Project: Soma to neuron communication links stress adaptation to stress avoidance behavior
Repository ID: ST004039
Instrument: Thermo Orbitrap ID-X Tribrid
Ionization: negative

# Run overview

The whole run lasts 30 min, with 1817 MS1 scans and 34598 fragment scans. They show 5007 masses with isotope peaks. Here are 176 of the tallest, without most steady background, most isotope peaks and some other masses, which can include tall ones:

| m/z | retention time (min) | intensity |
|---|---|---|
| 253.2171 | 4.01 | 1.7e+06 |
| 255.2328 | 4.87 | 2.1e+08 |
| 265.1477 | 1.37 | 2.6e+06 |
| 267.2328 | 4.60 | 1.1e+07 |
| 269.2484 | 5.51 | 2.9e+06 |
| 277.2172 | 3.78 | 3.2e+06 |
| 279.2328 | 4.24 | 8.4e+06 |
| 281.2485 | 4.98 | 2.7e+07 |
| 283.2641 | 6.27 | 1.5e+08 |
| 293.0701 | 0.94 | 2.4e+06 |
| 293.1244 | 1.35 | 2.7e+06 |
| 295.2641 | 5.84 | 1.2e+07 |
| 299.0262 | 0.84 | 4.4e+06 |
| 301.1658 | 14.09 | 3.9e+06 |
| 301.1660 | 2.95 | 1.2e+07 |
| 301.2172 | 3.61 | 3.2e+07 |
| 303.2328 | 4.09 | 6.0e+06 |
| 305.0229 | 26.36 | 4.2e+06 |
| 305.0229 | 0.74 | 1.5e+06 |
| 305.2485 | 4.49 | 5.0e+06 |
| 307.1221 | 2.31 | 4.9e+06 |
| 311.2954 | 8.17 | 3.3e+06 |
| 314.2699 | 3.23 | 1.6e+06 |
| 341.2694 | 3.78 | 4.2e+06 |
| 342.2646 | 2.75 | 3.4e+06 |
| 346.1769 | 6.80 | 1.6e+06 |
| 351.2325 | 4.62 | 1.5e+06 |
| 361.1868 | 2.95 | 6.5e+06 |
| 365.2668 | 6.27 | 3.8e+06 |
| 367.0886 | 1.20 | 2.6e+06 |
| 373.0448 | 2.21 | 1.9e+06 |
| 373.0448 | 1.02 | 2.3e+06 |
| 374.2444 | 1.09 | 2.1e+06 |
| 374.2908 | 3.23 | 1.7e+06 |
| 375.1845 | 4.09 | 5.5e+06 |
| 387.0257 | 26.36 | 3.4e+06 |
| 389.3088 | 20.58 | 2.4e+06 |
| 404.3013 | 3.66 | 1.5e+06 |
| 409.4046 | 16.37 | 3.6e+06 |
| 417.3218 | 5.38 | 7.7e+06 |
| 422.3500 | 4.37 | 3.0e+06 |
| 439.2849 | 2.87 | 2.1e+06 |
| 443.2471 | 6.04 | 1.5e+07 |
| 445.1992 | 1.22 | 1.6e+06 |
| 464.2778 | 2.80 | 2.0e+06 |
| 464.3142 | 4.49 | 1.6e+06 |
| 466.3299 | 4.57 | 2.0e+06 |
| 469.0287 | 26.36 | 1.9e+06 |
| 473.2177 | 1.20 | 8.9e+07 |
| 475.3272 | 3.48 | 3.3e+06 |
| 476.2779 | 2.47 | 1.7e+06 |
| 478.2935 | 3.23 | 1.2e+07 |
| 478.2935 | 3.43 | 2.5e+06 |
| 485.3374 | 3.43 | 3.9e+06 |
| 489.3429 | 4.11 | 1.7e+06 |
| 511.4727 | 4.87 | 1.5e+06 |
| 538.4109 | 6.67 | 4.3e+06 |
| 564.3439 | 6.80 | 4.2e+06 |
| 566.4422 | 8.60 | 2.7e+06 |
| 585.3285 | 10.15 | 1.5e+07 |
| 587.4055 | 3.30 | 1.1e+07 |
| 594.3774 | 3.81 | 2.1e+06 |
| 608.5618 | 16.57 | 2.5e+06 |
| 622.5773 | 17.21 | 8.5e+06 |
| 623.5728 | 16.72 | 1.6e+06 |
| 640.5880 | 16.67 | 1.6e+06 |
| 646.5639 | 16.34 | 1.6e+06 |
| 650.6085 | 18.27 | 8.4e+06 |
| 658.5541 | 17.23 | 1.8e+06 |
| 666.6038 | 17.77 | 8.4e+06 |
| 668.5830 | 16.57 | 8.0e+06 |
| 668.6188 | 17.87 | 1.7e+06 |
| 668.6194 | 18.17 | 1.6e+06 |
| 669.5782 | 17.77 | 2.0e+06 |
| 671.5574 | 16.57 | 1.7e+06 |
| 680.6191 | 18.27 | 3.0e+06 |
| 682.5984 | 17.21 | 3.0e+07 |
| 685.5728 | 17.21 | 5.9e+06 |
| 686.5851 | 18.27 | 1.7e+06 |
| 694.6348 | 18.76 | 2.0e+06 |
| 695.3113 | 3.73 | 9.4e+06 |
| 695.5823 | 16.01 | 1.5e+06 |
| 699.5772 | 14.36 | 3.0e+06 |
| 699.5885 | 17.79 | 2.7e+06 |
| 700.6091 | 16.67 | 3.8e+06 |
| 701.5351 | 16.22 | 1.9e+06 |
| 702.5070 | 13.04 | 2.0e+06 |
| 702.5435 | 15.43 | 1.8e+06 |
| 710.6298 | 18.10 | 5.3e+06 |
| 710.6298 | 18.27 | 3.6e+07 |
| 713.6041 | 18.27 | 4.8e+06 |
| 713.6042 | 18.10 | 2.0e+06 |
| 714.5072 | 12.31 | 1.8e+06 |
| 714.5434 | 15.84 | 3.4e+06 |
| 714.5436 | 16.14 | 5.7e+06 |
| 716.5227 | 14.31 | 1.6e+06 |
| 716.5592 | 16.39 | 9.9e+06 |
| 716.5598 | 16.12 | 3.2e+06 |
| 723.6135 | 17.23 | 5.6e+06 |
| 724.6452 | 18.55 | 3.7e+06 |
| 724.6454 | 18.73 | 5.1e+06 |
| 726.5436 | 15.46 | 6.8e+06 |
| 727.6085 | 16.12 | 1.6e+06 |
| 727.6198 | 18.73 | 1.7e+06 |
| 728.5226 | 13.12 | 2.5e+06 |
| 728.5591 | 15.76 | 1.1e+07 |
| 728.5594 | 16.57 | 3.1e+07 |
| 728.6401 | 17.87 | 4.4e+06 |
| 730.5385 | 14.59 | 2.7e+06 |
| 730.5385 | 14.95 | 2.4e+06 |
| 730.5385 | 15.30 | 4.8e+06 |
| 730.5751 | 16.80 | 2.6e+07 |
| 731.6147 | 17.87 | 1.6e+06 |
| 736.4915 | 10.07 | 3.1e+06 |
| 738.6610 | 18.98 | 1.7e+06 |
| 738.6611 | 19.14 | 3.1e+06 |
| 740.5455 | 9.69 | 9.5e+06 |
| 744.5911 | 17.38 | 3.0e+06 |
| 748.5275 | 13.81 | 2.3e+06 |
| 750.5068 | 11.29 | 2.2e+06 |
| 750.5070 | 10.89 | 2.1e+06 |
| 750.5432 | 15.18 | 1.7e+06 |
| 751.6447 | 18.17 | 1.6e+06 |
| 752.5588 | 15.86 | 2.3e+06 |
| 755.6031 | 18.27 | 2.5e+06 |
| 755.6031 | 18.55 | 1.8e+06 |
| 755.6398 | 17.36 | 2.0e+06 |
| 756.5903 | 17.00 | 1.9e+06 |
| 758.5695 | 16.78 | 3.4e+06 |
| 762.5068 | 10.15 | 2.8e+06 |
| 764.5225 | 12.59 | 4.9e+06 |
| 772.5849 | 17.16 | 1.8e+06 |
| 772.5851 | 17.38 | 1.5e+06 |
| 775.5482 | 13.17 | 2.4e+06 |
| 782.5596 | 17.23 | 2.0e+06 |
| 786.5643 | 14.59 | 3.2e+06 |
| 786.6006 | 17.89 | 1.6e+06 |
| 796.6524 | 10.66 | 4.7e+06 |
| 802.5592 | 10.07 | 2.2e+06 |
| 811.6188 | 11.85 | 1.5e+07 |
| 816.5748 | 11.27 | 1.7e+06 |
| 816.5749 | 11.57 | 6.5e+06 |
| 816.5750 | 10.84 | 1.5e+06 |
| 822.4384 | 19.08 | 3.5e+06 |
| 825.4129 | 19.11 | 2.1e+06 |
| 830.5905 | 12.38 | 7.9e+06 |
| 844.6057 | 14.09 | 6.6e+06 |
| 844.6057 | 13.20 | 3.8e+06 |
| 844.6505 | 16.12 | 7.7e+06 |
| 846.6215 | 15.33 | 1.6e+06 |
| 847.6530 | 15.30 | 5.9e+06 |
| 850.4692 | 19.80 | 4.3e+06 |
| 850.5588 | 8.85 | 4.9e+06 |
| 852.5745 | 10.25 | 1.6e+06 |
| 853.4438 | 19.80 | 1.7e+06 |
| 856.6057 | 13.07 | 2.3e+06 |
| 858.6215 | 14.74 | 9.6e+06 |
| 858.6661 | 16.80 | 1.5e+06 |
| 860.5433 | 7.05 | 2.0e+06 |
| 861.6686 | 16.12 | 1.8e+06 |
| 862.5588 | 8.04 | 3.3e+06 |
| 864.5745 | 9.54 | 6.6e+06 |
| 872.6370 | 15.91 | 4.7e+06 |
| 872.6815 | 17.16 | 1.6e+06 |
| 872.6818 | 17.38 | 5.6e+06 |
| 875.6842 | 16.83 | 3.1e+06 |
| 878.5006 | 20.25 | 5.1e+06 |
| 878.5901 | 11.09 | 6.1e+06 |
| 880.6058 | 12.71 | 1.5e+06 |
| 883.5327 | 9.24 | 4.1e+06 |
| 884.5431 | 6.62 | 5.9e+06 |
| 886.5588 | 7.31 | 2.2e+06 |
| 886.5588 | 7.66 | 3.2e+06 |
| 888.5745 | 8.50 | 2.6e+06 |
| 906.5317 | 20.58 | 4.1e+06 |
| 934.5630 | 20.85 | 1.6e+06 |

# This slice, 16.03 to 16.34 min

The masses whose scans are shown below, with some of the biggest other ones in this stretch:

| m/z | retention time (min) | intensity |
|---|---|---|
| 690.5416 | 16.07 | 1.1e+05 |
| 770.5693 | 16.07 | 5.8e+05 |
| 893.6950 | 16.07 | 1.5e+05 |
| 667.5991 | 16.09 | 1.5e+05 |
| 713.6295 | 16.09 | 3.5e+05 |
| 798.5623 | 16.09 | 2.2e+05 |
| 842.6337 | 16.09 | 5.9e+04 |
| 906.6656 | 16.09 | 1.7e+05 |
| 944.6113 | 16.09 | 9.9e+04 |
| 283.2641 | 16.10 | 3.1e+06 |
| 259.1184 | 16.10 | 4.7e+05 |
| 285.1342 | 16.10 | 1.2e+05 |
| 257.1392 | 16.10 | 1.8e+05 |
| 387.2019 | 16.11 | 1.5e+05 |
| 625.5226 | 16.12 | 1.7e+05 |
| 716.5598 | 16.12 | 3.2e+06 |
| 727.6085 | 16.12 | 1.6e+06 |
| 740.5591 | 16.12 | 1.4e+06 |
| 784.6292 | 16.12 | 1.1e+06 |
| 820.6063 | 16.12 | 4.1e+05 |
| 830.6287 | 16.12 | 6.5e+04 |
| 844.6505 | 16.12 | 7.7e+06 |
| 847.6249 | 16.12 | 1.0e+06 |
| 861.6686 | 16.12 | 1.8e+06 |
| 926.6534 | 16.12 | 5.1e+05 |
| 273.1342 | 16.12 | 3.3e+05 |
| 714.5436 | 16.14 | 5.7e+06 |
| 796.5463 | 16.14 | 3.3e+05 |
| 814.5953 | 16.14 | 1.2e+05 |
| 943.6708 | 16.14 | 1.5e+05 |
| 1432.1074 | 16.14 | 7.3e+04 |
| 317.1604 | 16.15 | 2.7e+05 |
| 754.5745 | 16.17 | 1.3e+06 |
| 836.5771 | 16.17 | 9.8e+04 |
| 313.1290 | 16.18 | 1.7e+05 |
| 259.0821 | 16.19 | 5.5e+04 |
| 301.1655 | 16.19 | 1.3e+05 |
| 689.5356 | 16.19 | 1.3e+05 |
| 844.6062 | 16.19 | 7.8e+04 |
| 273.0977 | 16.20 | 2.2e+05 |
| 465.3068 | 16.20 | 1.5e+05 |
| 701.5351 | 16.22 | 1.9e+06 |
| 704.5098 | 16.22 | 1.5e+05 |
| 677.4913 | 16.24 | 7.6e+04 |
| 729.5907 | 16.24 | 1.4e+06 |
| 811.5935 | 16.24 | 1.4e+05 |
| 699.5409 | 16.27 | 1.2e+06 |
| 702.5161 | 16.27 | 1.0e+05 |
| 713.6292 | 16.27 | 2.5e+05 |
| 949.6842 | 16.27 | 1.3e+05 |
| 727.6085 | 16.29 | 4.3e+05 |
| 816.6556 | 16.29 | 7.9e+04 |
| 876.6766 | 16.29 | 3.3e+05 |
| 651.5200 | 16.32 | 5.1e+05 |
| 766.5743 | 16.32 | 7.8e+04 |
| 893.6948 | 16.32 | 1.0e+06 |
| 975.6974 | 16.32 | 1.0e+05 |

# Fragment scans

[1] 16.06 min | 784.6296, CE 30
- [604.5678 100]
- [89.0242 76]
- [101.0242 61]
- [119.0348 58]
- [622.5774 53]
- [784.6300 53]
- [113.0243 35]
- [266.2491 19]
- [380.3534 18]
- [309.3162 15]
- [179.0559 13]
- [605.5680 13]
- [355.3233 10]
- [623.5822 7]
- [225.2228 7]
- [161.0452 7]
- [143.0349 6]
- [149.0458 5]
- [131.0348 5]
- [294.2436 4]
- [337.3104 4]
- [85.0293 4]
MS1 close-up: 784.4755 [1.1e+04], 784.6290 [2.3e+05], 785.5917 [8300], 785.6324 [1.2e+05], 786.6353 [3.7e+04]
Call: [M-H]- of HexCer 39:1;O3, C45H87NO9. (p = 0.92).
Peaks:
- 89.0242 = C3H5O3-
- 101.0242 = C4H5O3-
- 113.0243 = C5H5O3-
- 119.0348 = C4H7O4-
- 131.0348 = C5H7O4-
- 143.0349 = C6H7O4-
- 149.0458 = C5H9O5-
- 161.0452 = C6H9O5-
- 179.0559 = C6H11O6-
- 225.2228 = C15H29O-
- 266.2491 = C17H32NO-
- 294.2436 = C18H32NO2-
- 309.3162 = C21H41O-
- 380.3534 = C24H46NO2-
- 604.5678 = C39H74NO3-
- 605.5680 = C43H73O-
- 622.5774 = C39H76NO4-
- 784.6300 = precursor

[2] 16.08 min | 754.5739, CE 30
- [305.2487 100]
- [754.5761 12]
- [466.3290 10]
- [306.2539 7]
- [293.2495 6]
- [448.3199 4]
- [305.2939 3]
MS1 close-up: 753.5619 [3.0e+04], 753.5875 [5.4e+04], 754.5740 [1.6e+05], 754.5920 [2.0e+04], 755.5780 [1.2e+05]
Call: Likely formula C43H82NO7P ([M-H]-, ion C43H81NO7P-). (p = 0.98). Class: Glycerophospholipids.
Peaks:
- 293.2495 = C19H33O2-
- 305.2487 = C20H33O2-
- 448.3199 = C23H47NO5P-
- 466.3290 = C23H49NO6P-
- 754.5761 = precursor

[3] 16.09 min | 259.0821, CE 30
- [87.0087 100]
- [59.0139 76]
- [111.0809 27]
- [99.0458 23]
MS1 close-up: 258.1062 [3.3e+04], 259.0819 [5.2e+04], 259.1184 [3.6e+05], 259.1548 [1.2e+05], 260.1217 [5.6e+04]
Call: Ion formula C11H15O7-; adduct and structure open. (p = 0.99).
Peaks:
- 59.0139 = C2H3O2-
- 87.0087 = C3H3O3-
- 99.0458 = C5H7O2-
- 111.0809 = C7H11O-

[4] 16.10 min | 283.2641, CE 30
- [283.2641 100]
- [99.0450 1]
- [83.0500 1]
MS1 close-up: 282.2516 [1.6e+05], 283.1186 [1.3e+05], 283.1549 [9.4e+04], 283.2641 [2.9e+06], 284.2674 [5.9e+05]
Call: Ion formula C18H35O2-; adduct and structure open. (p = 1.00). Class: Fatty Acyls. Possibly formed in the source.
Peaks:
- 83.0500 = C5H7O-
- 99.0450 = C5H7O2-
- 283.2641 = precursor

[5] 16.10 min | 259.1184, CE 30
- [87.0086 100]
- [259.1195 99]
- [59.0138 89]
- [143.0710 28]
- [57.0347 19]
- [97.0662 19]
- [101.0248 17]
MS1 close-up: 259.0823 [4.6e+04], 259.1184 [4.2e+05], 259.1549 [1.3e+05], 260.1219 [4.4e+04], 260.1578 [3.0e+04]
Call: Ion formula C12H19O6-; adduct and structure open. (p = 1.00).
Peaks:
- 57.0347 = C3H5O-
- 59.0138 = C2H3O2-
- 87.0086 = C3H3O3-
- 97.0662 = C6H9O-
- 101.0248 = C4H5O3-
- 143.0710 = C7H11O3-
- 259.1195 = precursor

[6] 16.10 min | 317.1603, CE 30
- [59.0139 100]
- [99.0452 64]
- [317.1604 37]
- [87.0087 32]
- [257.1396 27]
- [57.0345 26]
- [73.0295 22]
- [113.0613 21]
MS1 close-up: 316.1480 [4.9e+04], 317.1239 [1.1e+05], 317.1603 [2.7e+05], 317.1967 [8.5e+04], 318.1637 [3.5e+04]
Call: Ion formula C15H25O7-; adduct and structure open. (p = 0.92).
Peaks:
- 57.0345 = C3H5O-
- 59.0139 = C2H3O2-
- 73.0295 = C3H5O2-
- 87.0087 = C3H3O3-
- 99.0452 = C5H7O2-
- 113.0613 = C6H9O2-
- 257.1396 = C13H21O5-
- 317.1604 = precursor

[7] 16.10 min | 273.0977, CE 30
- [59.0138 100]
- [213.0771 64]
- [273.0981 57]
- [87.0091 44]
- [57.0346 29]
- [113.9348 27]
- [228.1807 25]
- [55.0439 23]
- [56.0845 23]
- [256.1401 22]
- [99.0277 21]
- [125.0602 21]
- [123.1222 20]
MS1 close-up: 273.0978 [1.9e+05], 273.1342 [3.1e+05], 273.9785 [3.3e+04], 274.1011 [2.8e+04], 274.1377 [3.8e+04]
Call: Ion formula C12H17O7-; adduct and structure open. (p = 0.99).
Peaks:
- 57.0346 = C3H5O-
- 59.0138 = C2H3O2-
- 87.0091 = C3H3O3-
- 125.0602 = C7H9O2-
- 213.0771 = C10H13O5-
- 273.0981 = precursor

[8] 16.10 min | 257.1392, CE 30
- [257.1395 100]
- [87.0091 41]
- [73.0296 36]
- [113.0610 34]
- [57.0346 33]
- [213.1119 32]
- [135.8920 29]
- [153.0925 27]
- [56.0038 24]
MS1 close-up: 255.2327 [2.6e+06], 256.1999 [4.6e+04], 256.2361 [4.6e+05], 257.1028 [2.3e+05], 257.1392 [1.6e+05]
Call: Ion formula C13H21O5-; adduct and structure open. (p = 0.99).
Peaks:
- 57.0346 = C3H5O-
- 73.0296 = C3H5O2-
- 87.0091 = C3H3O3-
- 113.0610 = C6H9O2-
- 153.0925 = C9H13O2-
- 257.1395 = precursor

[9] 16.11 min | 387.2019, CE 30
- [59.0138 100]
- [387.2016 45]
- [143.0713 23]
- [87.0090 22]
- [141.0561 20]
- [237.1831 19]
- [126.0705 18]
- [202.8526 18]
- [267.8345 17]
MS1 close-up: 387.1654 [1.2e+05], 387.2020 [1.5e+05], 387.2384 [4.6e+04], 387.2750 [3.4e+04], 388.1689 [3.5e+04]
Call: Ion formula C19H31O8-; adduct and structure open. (p = 0.99).
Peaks:
- 59.0138 = C2H3O2-
- 87.0090 = C3H3O3-
- 141.0561 = C7H9O3-
- 143.0713 = C7H11O3-
- 387.2016 = precursor

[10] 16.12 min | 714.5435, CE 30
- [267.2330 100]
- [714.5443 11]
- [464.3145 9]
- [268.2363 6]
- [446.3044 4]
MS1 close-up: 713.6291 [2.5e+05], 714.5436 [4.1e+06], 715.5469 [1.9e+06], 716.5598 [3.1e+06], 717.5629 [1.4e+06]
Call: Likely formula C40H78NO7P ([M-H]-, ion C40H77NO7P-). (p = 0.99). Class: Glycerophospholipids.
Peaks:
- 267.2330 = C17H31O2-
- 446.3044 = C23H45NO5P-
- 464.3145 = C23H47NO6P-
- 714.5443 = precursor

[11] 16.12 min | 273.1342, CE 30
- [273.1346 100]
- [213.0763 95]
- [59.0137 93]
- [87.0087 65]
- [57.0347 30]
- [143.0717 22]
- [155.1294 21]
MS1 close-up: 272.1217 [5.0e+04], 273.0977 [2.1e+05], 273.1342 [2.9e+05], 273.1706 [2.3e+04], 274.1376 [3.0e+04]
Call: Ion formula C13H21O6-; adduct and structure open. (p = 1.00).
Peaks:
- 57.0347 = C3H5O-
- 59.0137 = C2H3O2-
- 87.0087 = C3H3O3-
- 143.0717 = C7H11O3-
- 213.0763 = C10H13O5-
- 273.1346 = precursor

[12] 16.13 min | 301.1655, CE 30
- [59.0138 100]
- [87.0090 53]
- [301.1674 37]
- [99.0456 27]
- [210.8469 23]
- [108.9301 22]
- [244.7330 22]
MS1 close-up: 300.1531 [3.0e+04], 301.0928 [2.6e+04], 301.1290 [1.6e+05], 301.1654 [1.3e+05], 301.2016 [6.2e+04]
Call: Ion formula C15H25O6-; adduct and structure open. (p = 0.99).
Peaks:
- 59.0138 = C2H3O2-
- 87.0090 = C3H3O3-
- 99.0456 = C5H7O2-
- 301.1674 = precursor

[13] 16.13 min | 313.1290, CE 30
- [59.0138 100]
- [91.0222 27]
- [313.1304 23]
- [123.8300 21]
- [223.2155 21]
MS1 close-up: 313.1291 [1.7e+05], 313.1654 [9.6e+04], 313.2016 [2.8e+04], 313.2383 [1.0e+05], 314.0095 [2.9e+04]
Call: Ion formula C15H21O7-; adduct and structure open. Another ion of the same compound would help confirm this. (p = 0.95).
Peaks:
- 59.0138 = C2H3O2-
- 313.1304 = precursor

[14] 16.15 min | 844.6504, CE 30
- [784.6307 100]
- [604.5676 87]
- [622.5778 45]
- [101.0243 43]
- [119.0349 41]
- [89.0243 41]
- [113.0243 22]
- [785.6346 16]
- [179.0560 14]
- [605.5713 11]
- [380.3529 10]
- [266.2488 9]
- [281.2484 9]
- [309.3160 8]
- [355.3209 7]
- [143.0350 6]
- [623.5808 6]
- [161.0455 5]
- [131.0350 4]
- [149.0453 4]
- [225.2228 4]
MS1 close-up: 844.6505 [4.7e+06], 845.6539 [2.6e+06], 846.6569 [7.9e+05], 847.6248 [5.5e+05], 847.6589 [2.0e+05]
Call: Likely formula C45H87NO9 ([M+CH3COO]-, ion C47H90NO11-). (p = 0.99).
Peaks:
- 89.0243 = C3H5O3-
- 101.0243 = C4H5O3-
- 113.0243 = C5H5O3-
- 119.0349 = C4H7O4-
- 143.0350 = C6H7O4-
- 161.0455 = C6H9O5-
- 179.0560 = C6H11O6-
- 266.2488 = C17H32NO-
- 281.2484 = C18H33O2-
- 309.3160 = C21H41O-
- 355.3209 = C22H43O3-
- 380.3529 = C24H46NO2-
- 604.5676 = C39H74NO3-
- 622.5778 = C39H76NO4-
- 784.6307 = C45H86NO9-

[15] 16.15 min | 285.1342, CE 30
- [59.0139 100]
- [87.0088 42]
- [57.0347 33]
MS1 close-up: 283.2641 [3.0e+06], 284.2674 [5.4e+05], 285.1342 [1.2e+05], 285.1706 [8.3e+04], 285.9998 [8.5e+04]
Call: Ion formula C14H21O6-; adduct and structure open. (p = 0.97).
Peaks:
- 57.0347 = C3H5O-
- 59.0139 = C2H3O2-
- 87.0088 = C3H3O3-

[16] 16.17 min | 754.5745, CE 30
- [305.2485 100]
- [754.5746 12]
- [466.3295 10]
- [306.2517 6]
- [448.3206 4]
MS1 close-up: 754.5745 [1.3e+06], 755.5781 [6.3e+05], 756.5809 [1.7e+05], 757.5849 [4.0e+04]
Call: Likely formula C43H82NO7P ([M-H]-, ion C43H81NO7P-). (p = 0.99). Class: Glycerophospholipids.
Peaks:
- 305.2485 = C20H33O2-
- 448.3206 = C23H47NO5P-
- 466.3295 = C23H49NO6P-
- 754.5746 = precursor

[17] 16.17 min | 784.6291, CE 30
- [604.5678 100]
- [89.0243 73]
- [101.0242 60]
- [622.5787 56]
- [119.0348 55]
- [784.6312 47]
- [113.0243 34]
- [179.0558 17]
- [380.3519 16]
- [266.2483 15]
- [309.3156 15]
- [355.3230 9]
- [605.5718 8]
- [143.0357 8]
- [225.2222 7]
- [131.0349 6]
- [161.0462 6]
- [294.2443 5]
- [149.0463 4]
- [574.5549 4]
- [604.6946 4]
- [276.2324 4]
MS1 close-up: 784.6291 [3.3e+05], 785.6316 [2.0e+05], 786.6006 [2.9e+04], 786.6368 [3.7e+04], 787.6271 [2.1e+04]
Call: Appears at about the same time as scan 14, and together they fit one molecule, C45H87NO9, as [M+CH3COO]- there and [M-H]- here. [M-H]- of HexCer 39:1;O3, C45H87NO9. (p = 0.92).
Peaks:
- 89.0243 = C3H5O3-
- 101.0242 = C4H5O3-
- 113.0243 = C5H5O3-
- 119.0348 = C4H7O4-
- 131.0349 = C5H7O4-
- 143.0357 = C6H7O4-
- 149.0463 = C5H9O5-
- 161.0462 = C6H9O5-
- 179.0558 = C6H11O6-
- 225.2222 = C15H29O-
- 266.2483 = C17H32NO-
- 294.2443 = C18H32NO2-
- 309.3156 = C21H41O-
- 604.5678 = C39H74NO3-
- 622.5787 = C39H76NO4-
- 784.6312 = precursor

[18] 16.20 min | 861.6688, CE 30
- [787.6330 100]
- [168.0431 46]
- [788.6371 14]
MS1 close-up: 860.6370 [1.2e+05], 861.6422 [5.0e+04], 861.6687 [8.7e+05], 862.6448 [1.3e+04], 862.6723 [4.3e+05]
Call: [M+CH3COO]- of SM 40:1;O3, C45H91N2O7P. (p = 0.96).
Peaks:
- 168.0431 = C4H11NO4P-
- 787.6330 = C44H88N2O7P-

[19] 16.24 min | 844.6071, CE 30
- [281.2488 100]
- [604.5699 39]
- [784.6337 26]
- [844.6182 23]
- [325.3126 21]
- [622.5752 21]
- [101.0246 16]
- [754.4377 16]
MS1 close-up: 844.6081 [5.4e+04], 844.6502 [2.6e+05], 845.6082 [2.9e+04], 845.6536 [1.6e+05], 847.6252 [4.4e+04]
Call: Ion formula probably C46H87NO10P-. Another ion of the same compound would help confirm this. The spectrum may be mixed.

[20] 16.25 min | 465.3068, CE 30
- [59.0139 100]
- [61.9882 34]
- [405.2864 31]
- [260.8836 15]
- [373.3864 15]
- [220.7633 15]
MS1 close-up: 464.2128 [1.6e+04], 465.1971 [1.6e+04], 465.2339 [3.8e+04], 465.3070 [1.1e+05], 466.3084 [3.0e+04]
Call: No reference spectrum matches. Tentative formulas, best first: C24H41N4O5-, score 0.13. Neutral losses: C2H4O2 to 405.2864.

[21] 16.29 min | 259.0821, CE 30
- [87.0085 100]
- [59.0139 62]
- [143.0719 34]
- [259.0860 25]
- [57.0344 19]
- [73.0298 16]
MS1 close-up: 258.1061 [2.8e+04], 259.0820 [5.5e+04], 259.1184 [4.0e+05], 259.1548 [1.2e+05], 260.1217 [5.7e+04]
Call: Ion formula C11H15O7-; adduct and structure open. (p = 0.99).
Peaks:
- 57.0344 = C3H5O-
- 59.0139 = C2H3O2-
- 73.0298 = C3H5O2-
- 87.0085 = C3H3O3-
- 143.0719 = C7H11O3-

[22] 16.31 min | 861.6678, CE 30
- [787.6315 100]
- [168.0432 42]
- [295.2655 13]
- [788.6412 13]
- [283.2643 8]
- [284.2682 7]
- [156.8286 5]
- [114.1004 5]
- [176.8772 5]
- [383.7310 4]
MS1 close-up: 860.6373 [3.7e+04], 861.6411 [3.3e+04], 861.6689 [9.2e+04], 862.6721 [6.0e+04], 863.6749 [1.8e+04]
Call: Likely formula C45H91N2O7P ([M+CH3COO]-, ion C47H94N2O9P-). (p = 0.91).
Peaks:
- 168.0432 = C4H11NO4P-
- 283.2643 = C18H35O2-
- 787.6315 = C44H88N2O7P-

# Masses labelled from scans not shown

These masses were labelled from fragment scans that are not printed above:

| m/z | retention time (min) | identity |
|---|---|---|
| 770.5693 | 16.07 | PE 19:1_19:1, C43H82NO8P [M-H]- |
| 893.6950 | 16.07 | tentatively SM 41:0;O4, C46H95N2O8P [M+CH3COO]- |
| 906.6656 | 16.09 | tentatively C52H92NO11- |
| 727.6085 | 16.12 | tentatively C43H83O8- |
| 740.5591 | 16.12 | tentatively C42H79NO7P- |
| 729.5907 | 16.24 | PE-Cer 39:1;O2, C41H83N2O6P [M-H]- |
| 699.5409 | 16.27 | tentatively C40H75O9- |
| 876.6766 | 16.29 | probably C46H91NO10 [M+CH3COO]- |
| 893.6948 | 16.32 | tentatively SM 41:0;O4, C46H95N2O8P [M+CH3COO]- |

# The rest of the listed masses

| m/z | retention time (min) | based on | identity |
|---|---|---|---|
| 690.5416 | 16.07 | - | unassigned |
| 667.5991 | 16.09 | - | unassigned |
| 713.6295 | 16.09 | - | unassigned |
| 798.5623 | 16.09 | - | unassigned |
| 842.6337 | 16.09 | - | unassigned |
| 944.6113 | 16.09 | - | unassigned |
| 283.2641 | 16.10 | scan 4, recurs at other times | C18H35O2- (perhaps background, or a peak's tail) |
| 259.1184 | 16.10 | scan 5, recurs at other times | C12H19O6- (perhaps background, or a peak's tail) |
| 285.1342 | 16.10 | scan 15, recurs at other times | C14H21O6- (perhaps background, or a peak's tail) |
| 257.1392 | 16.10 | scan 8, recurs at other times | C13H21O5- (perhaps background, or a peak's tail) |
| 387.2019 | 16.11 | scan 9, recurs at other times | C19H31O8- (perhaps background, or a peak's tail) |
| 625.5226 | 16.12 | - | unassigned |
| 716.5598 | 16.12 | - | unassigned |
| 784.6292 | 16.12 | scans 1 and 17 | HexCer 39:1;O3, C45H87NO9 [M-H]- |
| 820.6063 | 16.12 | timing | probably [M+Cl]- of the molecule that gives 784.6292 (HexCer 39:1;O3) |
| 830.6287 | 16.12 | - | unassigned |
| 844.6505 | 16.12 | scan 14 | probably C45H87NO9 [M+CH3COO]- |
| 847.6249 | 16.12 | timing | probably [M+NO3]- of the molecule that gives 784.6292 (HexCer 39:1;O3) |
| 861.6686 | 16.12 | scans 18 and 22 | SM 40:1;O3, C45H91N2O7P [M+CH3COO]- |
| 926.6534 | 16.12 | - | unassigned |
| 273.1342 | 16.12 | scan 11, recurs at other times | C13H21O6- (perhaps background, or a peak's tail) |
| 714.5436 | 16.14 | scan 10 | probably C40H78NO7P [M-H]- |
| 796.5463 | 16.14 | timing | probably [M-H+CH3COONa]- of the molecule that gives 714.5436 (C40H78NO7P) |
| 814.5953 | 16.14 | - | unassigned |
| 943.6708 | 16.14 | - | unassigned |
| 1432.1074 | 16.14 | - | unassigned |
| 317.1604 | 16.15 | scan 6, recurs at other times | C15H25O7- (perhaps background, or a peak's tail) |
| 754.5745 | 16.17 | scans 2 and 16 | probably C43H82NO7P [M-H]- |
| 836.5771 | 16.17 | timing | probably [M-H+CH3COONa]- of the molecule that gives 754.5745 (C43H82NO7P) |
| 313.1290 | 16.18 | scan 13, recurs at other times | probably C15H21O7- (perhaps background, or a peak's tail) |
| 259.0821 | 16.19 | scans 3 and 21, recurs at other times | C11H15O7- (perhaps background, or a peak's tail) |
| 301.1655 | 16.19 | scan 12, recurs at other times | C15H25O6- (perhaps background, or a peak's tail) |
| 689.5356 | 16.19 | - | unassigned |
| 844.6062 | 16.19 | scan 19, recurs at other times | tentatively C46H87NO10P- (the spectrum may be mixed) (perhaps background, or a peak's tail) |
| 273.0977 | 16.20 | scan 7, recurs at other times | C12H17O7- (perhaps background, or a peak's tail) |
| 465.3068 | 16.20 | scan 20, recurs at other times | unassigned (perhaps background, or a peak's tail) |
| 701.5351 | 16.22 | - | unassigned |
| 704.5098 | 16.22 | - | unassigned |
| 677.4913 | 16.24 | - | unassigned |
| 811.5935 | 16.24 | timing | probably [M-H+CH3COONa]- of the molecule that gives 729.5907 (PE-Cer 39:1;O2) |
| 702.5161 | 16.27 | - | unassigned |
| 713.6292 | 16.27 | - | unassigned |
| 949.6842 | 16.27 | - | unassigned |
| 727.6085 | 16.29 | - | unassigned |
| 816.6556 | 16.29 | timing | probably [M-H]- of the molecule that gives 876.6766 (C46H91NO10) |
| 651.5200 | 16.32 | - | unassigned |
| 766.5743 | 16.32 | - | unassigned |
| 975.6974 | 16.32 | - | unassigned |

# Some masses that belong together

- At 16.12 min, 3 masses probably come from one molecule, HexCer 39:1;O3 (C45H87NO9): 784.6292 [M-H]-, 820.6063 [M+Cl]- and 847.6249 [M+NO3]-.
- At 16.14 min, 2 masses probably come from one molecule, C40H78NO7P: 714.5436 [M-H]- and 796.5463 [M-H+CH3COONa]-.
- At 16.17 min, 2 masses probably come from one molecule, C43H82NO7P: 754.5745 [M-H]- and 836.5771 [M-H+CH3COONa]-.
- At 16.24 min, 2 masses probably come from one molecule, PE-Cer 39:1;O2 (C41H83N2O6P): 729.5907 [M-H]- and 811.5935 [M-H+CH3COONa]-.
- At 16.29 min, 2 masses probably come from one molecule, C46H91NO10: 876.6766 [M+CH3COO]- and 816.6556 [M-H]-.